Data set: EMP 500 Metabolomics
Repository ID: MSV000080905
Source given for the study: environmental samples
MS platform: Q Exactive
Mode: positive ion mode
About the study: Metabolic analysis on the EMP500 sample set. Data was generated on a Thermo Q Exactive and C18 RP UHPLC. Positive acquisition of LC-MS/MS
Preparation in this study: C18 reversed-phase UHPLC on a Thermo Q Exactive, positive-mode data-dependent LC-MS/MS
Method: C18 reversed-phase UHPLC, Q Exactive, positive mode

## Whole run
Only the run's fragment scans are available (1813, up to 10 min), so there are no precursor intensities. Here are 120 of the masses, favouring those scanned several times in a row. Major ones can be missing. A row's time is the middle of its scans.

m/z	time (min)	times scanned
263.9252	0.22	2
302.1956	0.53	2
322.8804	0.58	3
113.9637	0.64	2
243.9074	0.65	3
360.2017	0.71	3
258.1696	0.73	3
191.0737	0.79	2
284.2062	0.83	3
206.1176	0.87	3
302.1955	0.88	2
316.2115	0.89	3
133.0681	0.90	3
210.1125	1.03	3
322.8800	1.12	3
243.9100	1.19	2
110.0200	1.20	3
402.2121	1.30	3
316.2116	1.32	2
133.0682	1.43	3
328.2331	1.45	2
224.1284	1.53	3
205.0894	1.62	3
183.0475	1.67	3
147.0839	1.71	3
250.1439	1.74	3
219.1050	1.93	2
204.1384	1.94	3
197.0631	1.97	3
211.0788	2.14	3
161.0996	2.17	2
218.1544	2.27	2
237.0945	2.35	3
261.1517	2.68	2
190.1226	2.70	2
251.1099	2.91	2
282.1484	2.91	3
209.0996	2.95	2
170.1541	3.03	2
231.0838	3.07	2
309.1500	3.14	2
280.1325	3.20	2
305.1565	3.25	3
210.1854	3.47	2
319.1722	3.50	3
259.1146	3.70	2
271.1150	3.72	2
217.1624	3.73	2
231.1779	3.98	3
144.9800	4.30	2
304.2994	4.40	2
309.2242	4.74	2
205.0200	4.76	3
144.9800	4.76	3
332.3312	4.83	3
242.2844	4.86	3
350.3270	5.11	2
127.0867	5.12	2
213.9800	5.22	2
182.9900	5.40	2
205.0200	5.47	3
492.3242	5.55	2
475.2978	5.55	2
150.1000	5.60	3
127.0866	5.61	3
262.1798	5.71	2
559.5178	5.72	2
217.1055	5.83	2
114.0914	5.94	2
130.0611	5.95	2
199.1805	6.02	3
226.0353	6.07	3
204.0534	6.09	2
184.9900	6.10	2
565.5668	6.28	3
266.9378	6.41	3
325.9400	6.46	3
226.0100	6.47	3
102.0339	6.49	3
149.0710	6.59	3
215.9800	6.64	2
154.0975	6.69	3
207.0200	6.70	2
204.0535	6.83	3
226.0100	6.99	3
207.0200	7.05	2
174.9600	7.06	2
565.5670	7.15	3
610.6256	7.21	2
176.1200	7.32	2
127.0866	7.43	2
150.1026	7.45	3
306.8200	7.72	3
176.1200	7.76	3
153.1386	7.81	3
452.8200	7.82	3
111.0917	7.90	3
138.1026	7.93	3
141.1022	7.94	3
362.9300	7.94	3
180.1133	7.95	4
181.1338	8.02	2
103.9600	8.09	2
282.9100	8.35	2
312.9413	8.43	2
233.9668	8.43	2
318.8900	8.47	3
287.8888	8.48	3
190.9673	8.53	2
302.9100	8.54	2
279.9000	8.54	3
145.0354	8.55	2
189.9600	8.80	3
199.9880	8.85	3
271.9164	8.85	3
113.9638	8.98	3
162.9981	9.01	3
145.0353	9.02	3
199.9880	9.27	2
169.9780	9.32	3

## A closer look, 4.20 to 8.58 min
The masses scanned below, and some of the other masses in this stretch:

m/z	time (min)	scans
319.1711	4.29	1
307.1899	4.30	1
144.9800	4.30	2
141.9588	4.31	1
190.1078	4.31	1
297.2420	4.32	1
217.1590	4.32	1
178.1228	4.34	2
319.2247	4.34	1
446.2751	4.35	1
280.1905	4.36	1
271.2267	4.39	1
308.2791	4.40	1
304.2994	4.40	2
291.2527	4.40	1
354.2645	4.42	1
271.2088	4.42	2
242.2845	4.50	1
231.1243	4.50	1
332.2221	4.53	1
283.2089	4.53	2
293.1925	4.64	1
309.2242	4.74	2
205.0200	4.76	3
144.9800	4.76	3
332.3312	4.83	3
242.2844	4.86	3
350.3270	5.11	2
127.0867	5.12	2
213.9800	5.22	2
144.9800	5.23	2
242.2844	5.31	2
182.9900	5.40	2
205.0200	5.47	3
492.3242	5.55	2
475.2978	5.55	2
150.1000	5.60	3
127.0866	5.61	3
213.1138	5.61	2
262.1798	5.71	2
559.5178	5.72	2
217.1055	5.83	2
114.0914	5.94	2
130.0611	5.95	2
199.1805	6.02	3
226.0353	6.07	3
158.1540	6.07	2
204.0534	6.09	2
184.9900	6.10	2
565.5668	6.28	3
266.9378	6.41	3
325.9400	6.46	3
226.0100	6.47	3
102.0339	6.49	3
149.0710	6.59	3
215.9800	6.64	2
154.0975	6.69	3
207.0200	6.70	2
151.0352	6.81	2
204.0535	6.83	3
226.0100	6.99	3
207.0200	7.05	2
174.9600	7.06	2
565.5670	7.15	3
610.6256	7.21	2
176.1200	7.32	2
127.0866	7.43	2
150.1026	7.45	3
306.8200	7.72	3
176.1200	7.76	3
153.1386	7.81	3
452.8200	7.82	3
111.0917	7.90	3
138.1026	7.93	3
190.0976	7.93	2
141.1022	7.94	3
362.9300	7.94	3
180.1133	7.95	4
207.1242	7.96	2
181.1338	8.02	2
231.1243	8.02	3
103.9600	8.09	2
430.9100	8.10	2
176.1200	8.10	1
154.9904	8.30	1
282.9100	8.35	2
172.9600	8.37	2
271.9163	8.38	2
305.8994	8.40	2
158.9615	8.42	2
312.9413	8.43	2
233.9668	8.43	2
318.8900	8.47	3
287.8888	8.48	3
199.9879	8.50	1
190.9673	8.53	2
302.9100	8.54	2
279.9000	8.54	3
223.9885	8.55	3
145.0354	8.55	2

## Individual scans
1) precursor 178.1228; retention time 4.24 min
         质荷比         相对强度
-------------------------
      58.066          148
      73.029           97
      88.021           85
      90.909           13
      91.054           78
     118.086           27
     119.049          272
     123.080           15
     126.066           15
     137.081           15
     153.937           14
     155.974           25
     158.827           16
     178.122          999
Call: Ion formula C11H16NO+; adduct and structure open. Confidence 1.00.
Fragment ions:
  m/z 58.066 C3H8N+
  m/z 91.054 C7H7+ (C4H9NO lost)
  m/z 119.049 C8H7O+ (C3H9N lost)
  m/z 123.080 C8H11O+ (C3H5N lost)
  m/z 178.122 precursor
Chance of each structure for C11H16NO [M]+:
  trimethyl(phenacyl)azanium, C[N+](C)(C)CC(=O)c1ccccc1 (40%)
  (2-formylphenyl)methyl-trimethylazanium, C[N+](C)(C)Cc1ccccc1C=O (14%)
  (3-formylphenyl)methyl-trimethylazanium, C[N+](C)(C)Cc1cccc(C=O)c1 (10%)
  (4-formylphenyl)methyl-trimethylazanium, C[N+](C)(C)Cc1ccc(C=O)cc1 (3%)
  something else (33%)

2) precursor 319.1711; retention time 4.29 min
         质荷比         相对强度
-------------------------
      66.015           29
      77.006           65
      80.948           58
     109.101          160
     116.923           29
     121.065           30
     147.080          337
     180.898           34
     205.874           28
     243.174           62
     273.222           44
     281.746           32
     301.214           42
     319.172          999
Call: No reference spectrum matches. Candidate ion formulas, none certain: C22H23O2+, score 0.28. Fragments with one fitting formula: 121.065 C8H9O+, 109.101 C8H13+.

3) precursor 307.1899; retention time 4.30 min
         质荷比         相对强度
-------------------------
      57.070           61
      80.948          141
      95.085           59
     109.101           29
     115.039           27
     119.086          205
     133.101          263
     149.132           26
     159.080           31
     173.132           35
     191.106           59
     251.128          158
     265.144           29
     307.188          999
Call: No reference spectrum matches. Candidate ion formulas, none certain: C18H27O4+, score 0.53. Under C18H27O4+: fragment formulas: 265.144 C15H21O4+, 251.128 C14H19O4+, 159.080 C11H11O+, 149.132 C11H17+, 133.101 C10H13+, 119.086 C9H11+, 115.039 C5H7O3+, 109.101 C8H13+, 95.085 C7H11+, 57.070 C4H9+. Losses from the precursor: C3H6 to 265.144, C4H8 to 251.128.

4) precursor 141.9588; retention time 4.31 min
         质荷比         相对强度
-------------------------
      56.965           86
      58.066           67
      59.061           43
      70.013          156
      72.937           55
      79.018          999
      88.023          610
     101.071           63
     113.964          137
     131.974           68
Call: Reads as inorganic or metal-containing ion. A better scan would help confirm this. Confidence 0.78.

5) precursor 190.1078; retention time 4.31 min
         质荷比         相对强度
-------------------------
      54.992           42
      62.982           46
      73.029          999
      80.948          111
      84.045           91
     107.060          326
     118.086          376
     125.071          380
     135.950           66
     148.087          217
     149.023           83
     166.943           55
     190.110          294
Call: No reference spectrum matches. Formula: undetermined. Fragments with one fitting formula: 148.087 C8H10N3+, 118.086 C5H12NO2+, 107.060 C6H7N2+, 84.045 C4H6NO+, 73.029 C3H5O2+.

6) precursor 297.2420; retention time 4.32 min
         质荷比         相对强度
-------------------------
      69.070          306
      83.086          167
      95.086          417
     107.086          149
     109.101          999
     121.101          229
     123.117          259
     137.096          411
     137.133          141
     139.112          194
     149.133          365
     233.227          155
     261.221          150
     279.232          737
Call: Ion formula C18H33O3+; adduct and structure open. Confidence 1.00.
Fragment ions:
  m/z 69.070 C5H9+
  m/z 83.086 C6H11+
  m/z 95.086 C7H11+
  m/z 107.086 C8H11+
  m/z 109.101 C8H13+
  m/z 121.101 C9H13+
  m/z 123.117 C9H15+
  m/z 137.096 C9H13O+
  m/z 137.133 C10H17+
  m/z 139.112 C9H15O+
  m/z 149.133 C11H17+
  m/z 233.227 C17H29+ (CH2O2 + H2O lost)
  m/z 261.221 C18H29O+ (2 H2O lost)
  m/z 279.232 C18H31O2+ (H2O lost)

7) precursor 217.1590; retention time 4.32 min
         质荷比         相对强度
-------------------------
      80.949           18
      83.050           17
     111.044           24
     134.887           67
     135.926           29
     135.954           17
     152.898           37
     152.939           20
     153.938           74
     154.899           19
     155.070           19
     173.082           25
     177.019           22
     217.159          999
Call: Ion formula probably C15H21O+. A better scan would help confirm this.

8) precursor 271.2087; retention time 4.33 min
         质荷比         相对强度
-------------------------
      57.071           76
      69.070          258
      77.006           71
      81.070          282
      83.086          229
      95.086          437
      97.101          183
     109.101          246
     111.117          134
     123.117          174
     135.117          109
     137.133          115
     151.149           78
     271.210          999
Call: Likely formula C16H30OS ([M+H]+, ion C16H31OS+). A better scan would help confirm this. Confidence 0.81.
Fragment ions:
  m/z 57.071 C4H9+
  m/z 69.070 C5H9+
  m/z 77.006 C2H5OS+
  m/z 81.070 C6H9+
  m/z 83.086 C6H11+
  m/z 95.086 C7H11+
  m/z 97.101 C7H13+
  m/z 109.101 C8H13+
  m/z 111.117 C8H15+
  m/z 123.117 C9H15+
  m/z 135.117 C10H15+
  m/z 137.133 C10H17+
  m/z 151.149 C11H19+
  m/z 271.210 precursor

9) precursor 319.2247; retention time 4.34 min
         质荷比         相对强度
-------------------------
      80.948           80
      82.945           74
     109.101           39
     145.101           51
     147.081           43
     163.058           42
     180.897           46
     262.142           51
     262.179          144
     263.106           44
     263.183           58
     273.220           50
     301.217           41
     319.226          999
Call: Ion formula C18H32NaO3+; adduct and structure open. Another ion of the same compound would help confirm this.

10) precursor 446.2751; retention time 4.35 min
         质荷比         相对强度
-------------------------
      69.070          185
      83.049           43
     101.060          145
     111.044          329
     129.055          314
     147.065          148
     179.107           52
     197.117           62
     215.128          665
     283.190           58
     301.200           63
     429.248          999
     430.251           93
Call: Ion formula C22H40NO8+; adduct and structure open. Confidence 1.00.
Fragment ions:
  m/z 69.070 C5H9+
  m/z 83.049 C5H7O+
  m/z 101.060 C5H9O2+
  m/z 111.044 C6H7O2+
  m/z 129.055 C6H9O3+
  m/z 147.065 C6H11O4+
  m/z 179.107 C11H15O2+
  m/z 197.117 C11H17O3+
  m/z 215.128 C11H19O4+
  m/z 283.190 C16H27O4+
  m/z 301.200 C16H29O5+
  m/z 429.248 C22H37O8+ (NH3 lost)

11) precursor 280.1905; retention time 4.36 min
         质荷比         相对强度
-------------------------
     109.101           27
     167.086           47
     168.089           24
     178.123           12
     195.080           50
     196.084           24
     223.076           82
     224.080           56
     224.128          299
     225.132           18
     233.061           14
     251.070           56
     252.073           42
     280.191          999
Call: Ion formula C16H26NO3+; adduct and structure open. A better scan would help confirm this. Confidence 0.97.
Fragment ions:
  m/z 109.101 C8H13+
  m/z 167.086 C13H11+
  m/z 178.123 C11H16NO+
  m/z 224.128 C12H18NO3+ (C4H8 lost)
  m/z 280.191 precursor

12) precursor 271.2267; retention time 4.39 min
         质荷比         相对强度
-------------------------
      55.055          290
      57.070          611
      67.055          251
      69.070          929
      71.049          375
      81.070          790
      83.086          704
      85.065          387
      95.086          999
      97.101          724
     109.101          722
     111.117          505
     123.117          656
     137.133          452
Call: Ion formula C16H31O3+; adduct and structure open. Confidence 0.97.
Fragment ions:
  m/z 55.055 C4H7+
  m/z 57.070 C4H9+
  m/z 67.055 C5H7+
  m/z 69.070 C5H9+
  m/z 71.049 C4H7O+
  m/z 81.070 C6H9+
  m/z 83.086 C6H11+
  m/z 85.065 C5H9O+
  m/z 95.086 C7H11+
  m/z 97.101 C7H13+
  m/z 109.101 C8H13+
  m/z 111.117 C8H15+
  m/z 123.117 C9H15+
  m/z 137.133 C10H17+

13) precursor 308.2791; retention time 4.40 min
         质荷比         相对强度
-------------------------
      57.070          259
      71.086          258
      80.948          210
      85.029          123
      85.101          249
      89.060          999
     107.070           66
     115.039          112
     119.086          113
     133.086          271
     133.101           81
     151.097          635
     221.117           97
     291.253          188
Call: Likely formula C16H34O4 ([M+NH4]+, ion C16H38NO4+). Confidence 0.95. Likely class: Organooxygen compounds.
Fragment ions:
  m/z 57.070 C4H9+
  m/z 71.086 C5H11+
  m/z 85.029 C4H5O2+
  m/z 85.101 C6H13+
  m/z 107.070 C4H11O3+
  m/z 119.086 C9H11+
  m/z 133.101 C10H13+
  m/z 151.097 C6H15O4+
  m/z 291.253 C16H35O4+ (NH3 lost)
Chance of each structure for C16H34O4 [M+NH4]+:
  2-[2-(2-decoxyethoxy)ethoxy]ethanol, CCCCCCCCCCOCCOCCOCCO (49%)
  2-[2-[2-(8-methylnonoxy)ethoxy]ethoxy]ethanol, CC(C)CCCCCCCOCCOCCOCCO (14%)
  2-[2-[2-(3-methylnonoxy)ethoxy]ethoxy]ethanol, CCCCCCC(C)CCOCCOCCOCCO (6%)
  2-[2-[2-(7-methylnonoxy)ethoxy]ethoxy]ethanol, CCC(C)CCCCCCOCCOCCOCCO (4%)
  something else (27%)

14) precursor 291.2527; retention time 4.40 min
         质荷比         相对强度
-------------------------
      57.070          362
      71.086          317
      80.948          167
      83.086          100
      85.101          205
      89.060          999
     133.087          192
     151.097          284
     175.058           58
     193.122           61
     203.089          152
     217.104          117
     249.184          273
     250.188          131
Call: Elutes with scan 13, and together they fit one molecule, C16H34O4, as [M+NH4]+ there and [M+H]+ here. Tentatively 2-[2-(2-decoxyethoxy)ethoxy]ethanol, CCCCCCCCCCOCCOCCOCCO or a related isomer (C16H34O4, [M+H]+). Confidence 0.50. Likely class: Organooxygen compounds.
Fragment ions:
  m/z 57.070 C4H9+
  m/z 71.086 C5H11+
  m/z 83.086 C6H11+
  m/z 85.101 C6H13+
  m/z 151.097 C6H15O4+
Chance of each structure for C16H34O4 [M+H]+:
  2-[2-(2-decoxyethoxy)ethoxy]ethanol, CCCCCCCCCCOCCOCCOCCO (43%)
  something else (57%)

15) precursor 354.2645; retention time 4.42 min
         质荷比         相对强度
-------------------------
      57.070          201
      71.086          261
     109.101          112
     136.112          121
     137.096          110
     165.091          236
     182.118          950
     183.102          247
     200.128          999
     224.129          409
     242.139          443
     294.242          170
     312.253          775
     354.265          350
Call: Ion formula C20H36NO4+; adduct and structure open. Confidence 1.00.
Fragment ions:
  m/z 57.070 C4H9+
  m/z 71.086 C5H11+
  m/z 109.101 C8H13+
  m/z 136.112 C9H14N+
  m/z 137.096 C9H13O+
  m/z 165.091 C10H13O2+
  m/z 182.118 C10H16NO2+
  m/z 183.102 C10H15O3+
  m/z 200.128 C10H18NO3+
  m/z 224.129 C12H18NO3+
  m/z 242.139 C12H20NO4+
  m/z 294.242 C18H32NO2+ (C2H4O2 lost)
  m/z 312.253 C18H34NO3+ (C2H2O lost)
  m/z 354.265 precursor

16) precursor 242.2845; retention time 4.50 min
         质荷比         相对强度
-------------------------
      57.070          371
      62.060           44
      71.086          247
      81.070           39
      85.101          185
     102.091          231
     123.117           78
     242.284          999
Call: Ion formula C16H36N+; adduct and structure open. Confidence 1.00. Likely class: Organonitrogen compounds.
Fragment ions:
  m/z 57.070 C4H9+
  m/z 71.086 C5H11+
  m/z 85.101 C6H13+
  m/z 242.284 precursor

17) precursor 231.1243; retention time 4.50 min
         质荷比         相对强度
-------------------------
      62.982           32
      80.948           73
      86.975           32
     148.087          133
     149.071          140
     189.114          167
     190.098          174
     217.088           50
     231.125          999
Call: Ion formula C12H15N4O+; adduct and structure open. Confidence 1.00.
Fragment ions:
  m/z 148.087 C8H10N3+ (C4H5NO lost)
  m/z 149.071 C8H9N2O+ (C4H6N2 lost)
  m/z 189.114 C10H13N4+ (C2H2O lost)
  m/z 190.098 C10H12N3O+ (C2H3N lost)
  m/z 231.125 precursor

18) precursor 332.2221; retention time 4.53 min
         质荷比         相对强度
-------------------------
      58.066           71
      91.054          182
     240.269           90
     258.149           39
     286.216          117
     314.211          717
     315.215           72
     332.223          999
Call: Ion formula probably C20H30NO3+. Confidence 0.83.
Fragment ions:
  m/z 58.066 C3H8N+
  m/z 91.054 C7H7+
  m/z 258.149 C16H20NO2+ (C4H10O lost)
  m/z 286.216 C19H28NO+ (CH2O2 lost)
  m/z 314.211 C20H28NO2+ (H2O lost)
  m/z 332.223 precursor

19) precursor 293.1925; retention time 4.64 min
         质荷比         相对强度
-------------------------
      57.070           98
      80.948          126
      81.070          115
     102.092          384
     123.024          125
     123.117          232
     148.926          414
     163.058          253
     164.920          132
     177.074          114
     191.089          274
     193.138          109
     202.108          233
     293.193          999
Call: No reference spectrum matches. Formula: undetermined. Fragments with one fitting formula: 123.117 C9H15+, 81.070 C6H9+, 57.070 C4H9+.

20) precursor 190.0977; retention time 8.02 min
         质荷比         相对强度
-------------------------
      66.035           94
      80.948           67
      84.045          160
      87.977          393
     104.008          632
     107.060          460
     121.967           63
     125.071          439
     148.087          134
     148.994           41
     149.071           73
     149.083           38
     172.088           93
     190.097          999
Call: Ion formula probably C10H12N3O+. Confidence 0.66.
Fragment ions:
  m/z 66.035 C4H4N+
  m/z 84.045 C4H6NO+
  m/z 107.060 C6H7N2+ (C4H5NO lost)
  m/z 125.071 C6H9N2O+ (C4H3N lost)
  m/z 148.087 C8H10N3+ (C2H2O lost)
  m/z 149.071 C8H9N2O+ (C2H3N lost)
  m/z 190.097 precursor
Chance of each structure for C10H11N3O [M+H]+:
  Cc1cc(C)n2c(=O)cc(C)nc2n1 (in silico) (11%)
  something else (89%)

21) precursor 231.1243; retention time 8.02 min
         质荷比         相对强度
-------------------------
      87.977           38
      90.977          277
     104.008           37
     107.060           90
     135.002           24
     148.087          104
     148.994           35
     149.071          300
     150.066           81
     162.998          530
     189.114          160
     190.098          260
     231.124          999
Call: Ion formula C12H15N4O+; adduct and structure open. A better scan would help confirm this. Confidence 0.97.
Fragment ions:
  m/z 107.060 C6H7N2+
  m/z 148.087 C8H10N3+ (C4H5NO lost)
  m/z 149.071 C8H9N2O+ (C4H6N2 lost)
  m/z 150.066 C7H8N3O+ (C5H7N lost)
  m/z 189.114 C10H13N4+ (C2H2O lost)
  m/z 190.098 C10H12N3O+ (C2H3N lost)
  m/z 231.124 precursor

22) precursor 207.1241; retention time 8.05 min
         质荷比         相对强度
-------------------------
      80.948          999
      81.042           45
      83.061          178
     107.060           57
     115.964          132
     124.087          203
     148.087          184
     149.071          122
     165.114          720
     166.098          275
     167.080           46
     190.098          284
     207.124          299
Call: Ion formula C10H15N4O+; adduct and structure open. Confidence 1.00.
Fragment ions:
  m/z 83.061 C4H7N2+
  m/z 107.060 C6H7N2+
  m/z 124.087 C6H10N3+ (C4H5NO lost)
  m/z 148.087 C8H10N3+ (C2H5NO lost)
  m/z 149.071 C8H9N2O+ (C2H6N2 lost)
  m/z 165.114 C8H13N4+ (C2H2O lost)
  m/z 166.098 C8H12N3O+ (C2H3N lost)
  m/z 190.098 C10H12N3O+ (NH3 lost)
  m/z 207.124 precursor

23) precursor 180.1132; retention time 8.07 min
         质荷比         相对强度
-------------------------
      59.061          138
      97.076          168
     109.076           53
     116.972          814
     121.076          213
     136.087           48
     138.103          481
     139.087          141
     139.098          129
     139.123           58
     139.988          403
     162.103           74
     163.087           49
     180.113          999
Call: Likely formula C9H13N3O ([M+H]+, ion C9H14N3O+).

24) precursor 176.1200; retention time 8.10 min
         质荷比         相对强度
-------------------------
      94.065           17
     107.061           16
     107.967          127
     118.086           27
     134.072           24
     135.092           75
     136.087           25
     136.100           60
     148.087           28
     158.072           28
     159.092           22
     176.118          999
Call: Ion formula probably C10H14N3+. Confidence 0.89.
Fragment ions:
  m/z 94.065 C6H8N+ (C4H6N2 lost)
  m/z 107.061 C6H7N2+ (C4H7N lost)
  m/z 134.072 C7H8N3+ (C3H6 lost)
  m/z 135.092 C8H11N2+ (C2H3N lost)
  m/z 136.087 C7H10N3+ (C3H4 lost)
  m/z 136.100 C8H12N2+•
  m/z 148.087 C8H10N3+ (C2H4 lost)
  m/z 159.092 C10H11N2+ (NH3 lost)
  m/z 176.118 precursor

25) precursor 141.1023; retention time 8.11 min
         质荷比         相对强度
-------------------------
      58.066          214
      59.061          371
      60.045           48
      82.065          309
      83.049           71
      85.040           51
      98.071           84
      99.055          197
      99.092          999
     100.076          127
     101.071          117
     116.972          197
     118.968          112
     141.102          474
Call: Likely formula C7H12N2O ([M+H]+, ion C7H13N2O+). Confidence 0.82.
Fragment ions:
  m/z 58.066 C3H8N+ (C4H5NO lost)
  m/z 59.061 C2H7N2+ (C5H6O lost)
  m/z 60.045 C2H6NO+ (C5H7N lost)
  m/z 82.065 C5H8N+ (C2H5NO lost)
  m/z 83.049 C5H7O+ (C2H6N2 lost)
  m/z 85.040 C3H5N2O+ (C4H8 lost)
  m/z 99.055 C4H7N2O+ (C3H6 lost)
  m/z 99.092 C5H11N2+ (C2H2O lost)
  m/z 100.076 C5H10NO+ (C2H3N lost)
  m/z 101.071 C4H9N2O+ (C3H4 lost)
  m/z 141.102 precursor

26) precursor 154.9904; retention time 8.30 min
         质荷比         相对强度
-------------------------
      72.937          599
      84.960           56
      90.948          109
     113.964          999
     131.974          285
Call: Reads as inorganic or metal-containing ion. Confidence 0.80.

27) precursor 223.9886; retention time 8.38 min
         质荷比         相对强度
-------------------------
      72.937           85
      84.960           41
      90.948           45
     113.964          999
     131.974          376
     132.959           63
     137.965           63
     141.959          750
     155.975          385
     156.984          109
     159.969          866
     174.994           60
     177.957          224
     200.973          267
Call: Reads as inorganic or metal-containing ion. Confidence 0.80.

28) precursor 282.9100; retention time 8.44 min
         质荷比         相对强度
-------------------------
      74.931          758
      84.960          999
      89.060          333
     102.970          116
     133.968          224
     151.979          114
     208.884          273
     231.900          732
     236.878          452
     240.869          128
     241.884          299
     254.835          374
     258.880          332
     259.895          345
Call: Reads as inorganic or metal-containing ion. Confidence 0.80.

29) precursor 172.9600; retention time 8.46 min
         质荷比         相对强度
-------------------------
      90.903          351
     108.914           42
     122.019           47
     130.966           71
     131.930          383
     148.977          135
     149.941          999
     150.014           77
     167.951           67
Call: Reads as inorganic or metal-containing ion. Confidence 0.80.

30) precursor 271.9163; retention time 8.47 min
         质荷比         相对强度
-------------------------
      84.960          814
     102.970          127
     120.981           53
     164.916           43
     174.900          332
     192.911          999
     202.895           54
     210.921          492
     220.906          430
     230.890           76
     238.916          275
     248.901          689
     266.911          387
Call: Reads as inorganic or metal-containing ion. Confidence 0.80.

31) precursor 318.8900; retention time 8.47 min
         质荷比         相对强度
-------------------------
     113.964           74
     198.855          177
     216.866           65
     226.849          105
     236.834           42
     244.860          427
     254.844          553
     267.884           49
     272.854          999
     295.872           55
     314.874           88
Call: Reads as inorganic or metal-containing ion. Confidence 0.80.

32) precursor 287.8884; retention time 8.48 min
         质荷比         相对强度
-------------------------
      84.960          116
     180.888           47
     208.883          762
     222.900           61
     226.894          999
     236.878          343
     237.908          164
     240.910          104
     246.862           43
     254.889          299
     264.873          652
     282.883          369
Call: Reads as inorganic or metal-containing ion. Confidence 0.80.

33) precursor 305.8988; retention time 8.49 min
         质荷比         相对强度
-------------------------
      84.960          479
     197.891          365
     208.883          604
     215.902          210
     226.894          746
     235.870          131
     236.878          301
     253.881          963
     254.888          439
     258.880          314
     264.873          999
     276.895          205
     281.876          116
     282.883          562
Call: Reads as inorganic or metal-containing ion. Confidence 0.80.

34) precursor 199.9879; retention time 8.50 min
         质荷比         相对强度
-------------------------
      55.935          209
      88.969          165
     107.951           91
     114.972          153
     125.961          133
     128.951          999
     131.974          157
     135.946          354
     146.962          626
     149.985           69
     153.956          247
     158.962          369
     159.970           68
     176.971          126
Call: Reads as inorganic or metal-containing ion. Confidence 0.80.

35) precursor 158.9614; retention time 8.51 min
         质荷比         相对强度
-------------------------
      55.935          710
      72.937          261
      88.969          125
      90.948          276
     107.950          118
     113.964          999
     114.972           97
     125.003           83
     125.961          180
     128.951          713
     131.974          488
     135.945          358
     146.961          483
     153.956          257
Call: Reads as salt cluster ion. Confidence 0.80.

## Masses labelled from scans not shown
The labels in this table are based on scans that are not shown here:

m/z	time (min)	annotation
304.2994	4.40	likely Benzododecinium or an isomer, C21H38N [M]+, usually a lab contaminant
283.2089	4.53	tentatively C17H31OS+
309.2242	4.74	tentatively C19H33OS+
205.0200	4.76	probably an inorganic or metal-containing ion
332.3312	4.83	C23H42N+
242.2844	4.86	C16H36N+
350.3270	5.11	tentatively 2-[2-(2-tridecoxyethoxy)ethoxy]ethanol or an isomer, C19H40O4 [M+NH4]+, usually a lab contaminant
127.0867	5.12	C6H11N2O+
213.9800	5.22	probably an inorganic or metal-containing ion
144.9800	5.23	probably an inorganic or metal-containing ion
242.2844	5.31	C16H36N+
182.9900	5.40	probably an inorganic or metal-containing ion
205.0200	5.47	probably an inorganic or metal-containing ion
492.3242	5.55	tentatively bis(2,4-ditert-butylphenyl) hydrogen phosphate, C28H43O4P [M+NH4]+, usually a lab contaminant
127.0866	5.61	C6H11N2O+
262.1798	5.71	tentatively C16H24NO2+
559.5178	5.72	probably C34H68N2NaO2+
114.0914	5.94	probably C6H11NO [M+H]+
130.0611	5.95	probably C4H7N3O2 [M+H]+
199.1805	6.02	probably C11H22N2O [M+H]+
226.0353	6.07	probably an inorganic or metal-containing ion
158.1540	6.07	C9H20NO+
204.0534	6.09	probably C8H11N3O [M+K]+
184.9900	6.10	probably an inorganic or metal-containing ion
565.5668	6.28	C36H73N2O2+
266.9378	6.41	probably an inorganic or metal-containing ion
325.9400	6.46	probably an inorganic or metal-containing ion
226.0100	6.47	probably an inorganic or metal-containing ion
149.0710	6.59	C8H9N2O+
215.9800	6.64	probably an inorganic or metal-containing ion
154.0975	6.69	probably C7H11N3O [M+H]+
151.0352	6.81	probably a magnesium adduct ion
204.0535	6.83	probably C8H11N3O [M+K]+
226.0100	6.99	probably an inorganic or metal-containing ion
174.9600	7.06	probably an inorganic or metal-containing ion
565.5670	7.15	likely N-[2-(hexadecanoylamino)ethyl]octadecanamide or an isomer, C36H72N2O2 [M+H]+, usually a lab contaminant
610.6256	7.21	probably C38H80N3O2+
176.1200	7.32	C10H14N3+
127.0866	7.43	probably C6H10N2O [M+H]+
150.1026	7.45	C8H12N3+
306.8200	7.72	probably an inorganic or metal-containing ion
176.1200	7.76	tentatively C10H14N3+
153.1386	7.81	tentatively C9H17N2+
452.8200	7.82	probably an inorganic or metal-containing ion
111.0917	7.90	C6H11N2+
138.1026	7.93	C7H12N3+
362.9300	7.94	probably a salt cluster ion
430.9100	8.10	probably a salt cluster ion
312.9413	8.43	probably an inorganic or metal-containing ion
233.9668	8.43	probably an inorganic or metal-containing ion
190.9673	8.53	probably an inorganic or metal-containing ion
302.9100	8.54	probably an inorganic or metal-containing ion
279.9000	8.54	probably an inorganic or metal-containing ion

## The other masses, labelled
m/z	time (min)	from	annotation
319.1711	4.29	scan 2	not assigned
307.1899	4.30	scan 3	not assigned
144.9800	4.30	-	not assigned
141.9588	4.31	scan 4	probably an inorganic or metal-containing ion
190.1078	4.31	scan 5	not assigned
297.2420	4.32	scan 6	C18H33O3+
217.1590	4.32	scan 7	tentatively C15H21O+
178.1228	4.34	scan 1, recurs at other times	C11H16NO+ (perhaps background, or a peak's tail)
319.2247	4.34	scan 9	probably C18H32NaO3+
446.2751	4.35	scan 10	C22H40NO8+
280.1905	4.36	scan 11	probably C16H26NO3+
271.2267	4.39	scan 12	C16H31O3+
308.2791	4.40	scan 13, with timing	probably [M+NH4]+ of the molecule that gives 291.2527 (tentatively 2-[2-(2-decoxyethoxy)ethoxy]ethanol or an isomer), usually a lab contaminant
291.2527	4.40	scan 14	tentatively 2-[2-(2-decoxyethoxy)ethoxy]ethanol or an isomer, C16H34O4 [M+H]+, usually a lab contaminant
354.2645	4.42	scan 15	C20H36NO4+
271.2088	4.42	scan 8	probably C16H30OS [M+H]+
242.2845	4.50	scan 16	C16H36N+
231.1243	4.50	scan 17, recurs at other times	C12H15N4O+ (perhaps background, or a peak's tail)
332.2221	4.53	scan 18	tentatively C20H30NO3+
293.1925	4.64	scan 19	not assigned
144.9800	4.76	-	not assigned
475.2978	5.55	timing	probably [M+H]+ of the molecule that gives 492.3242 (C28H43O4P), usually a lab contaminant
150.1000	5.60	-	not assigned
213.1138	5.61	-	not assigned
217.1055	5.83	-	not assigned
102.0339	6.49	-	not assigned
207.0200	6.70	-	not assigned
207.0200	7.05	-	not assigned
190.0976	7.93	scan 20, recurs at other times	tentatively C10H12N3O+ (perhaps background, or a peak's tail)
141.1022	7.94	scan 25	probably C7H12N2O [M+H]+
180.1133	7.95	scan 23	probably C9H13N3O [M+H]+
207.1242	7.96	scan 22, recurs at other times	C10H15N4O+ (perhaps background, or a peak's tail)
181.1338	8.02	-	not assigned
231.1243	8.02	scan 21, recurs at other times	probably C12H15N4O+ (perhaps background, or a peak's tail)
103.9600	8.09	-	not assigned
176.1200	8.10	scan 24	tentatively C10H14N3+
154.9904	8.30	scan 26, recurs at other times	probably an inorganic or metal-containing ion (perhaps background, or a peak's tail)
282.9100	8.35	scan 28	probably an inorganic or metal-containing ion
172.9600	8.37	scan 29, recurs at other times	probably an inorganic or metal-containing ion (perhaps background, or a peak's tail)
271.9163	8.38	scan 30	probably an inorganic or metal-containing ion
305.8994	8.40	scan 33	probably an inorganic or metal-containing ion
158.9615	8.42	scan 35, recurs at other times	probably a salt cluster ion (perhaps background, or a peak's tail)
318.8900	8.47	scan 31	probably an inorganic or metal-containing ion
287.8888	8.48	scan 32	probably an inorganic or metal-containing ion
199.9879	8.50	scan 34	probably an inorganic or metal-containing ion
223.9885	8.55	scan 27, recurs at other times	probably an inorganic or metal-containing ion (perhaps background, or a peak's tail)
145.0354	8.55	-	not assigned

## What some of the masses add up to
- At 4.40 min, 2 masses probably come from one molecule, tentatively 2-[2-(2-decoxyethoxy)ethoxy]ethanol or an isomer (C16H34O4), usually a lab contaminant: 291.2527 [M+H]+ and 308.2791 [M+NH4]+.
- At 5.55 min, 2 masses probably come from one molecule, tentatively bis(2,4-ditert-butylphenyl) hydrogen phosphate (C28H43O4P), usually a lab contaminant: 492.3242 [M+NH4]+ and 475.2978 [M+H]+.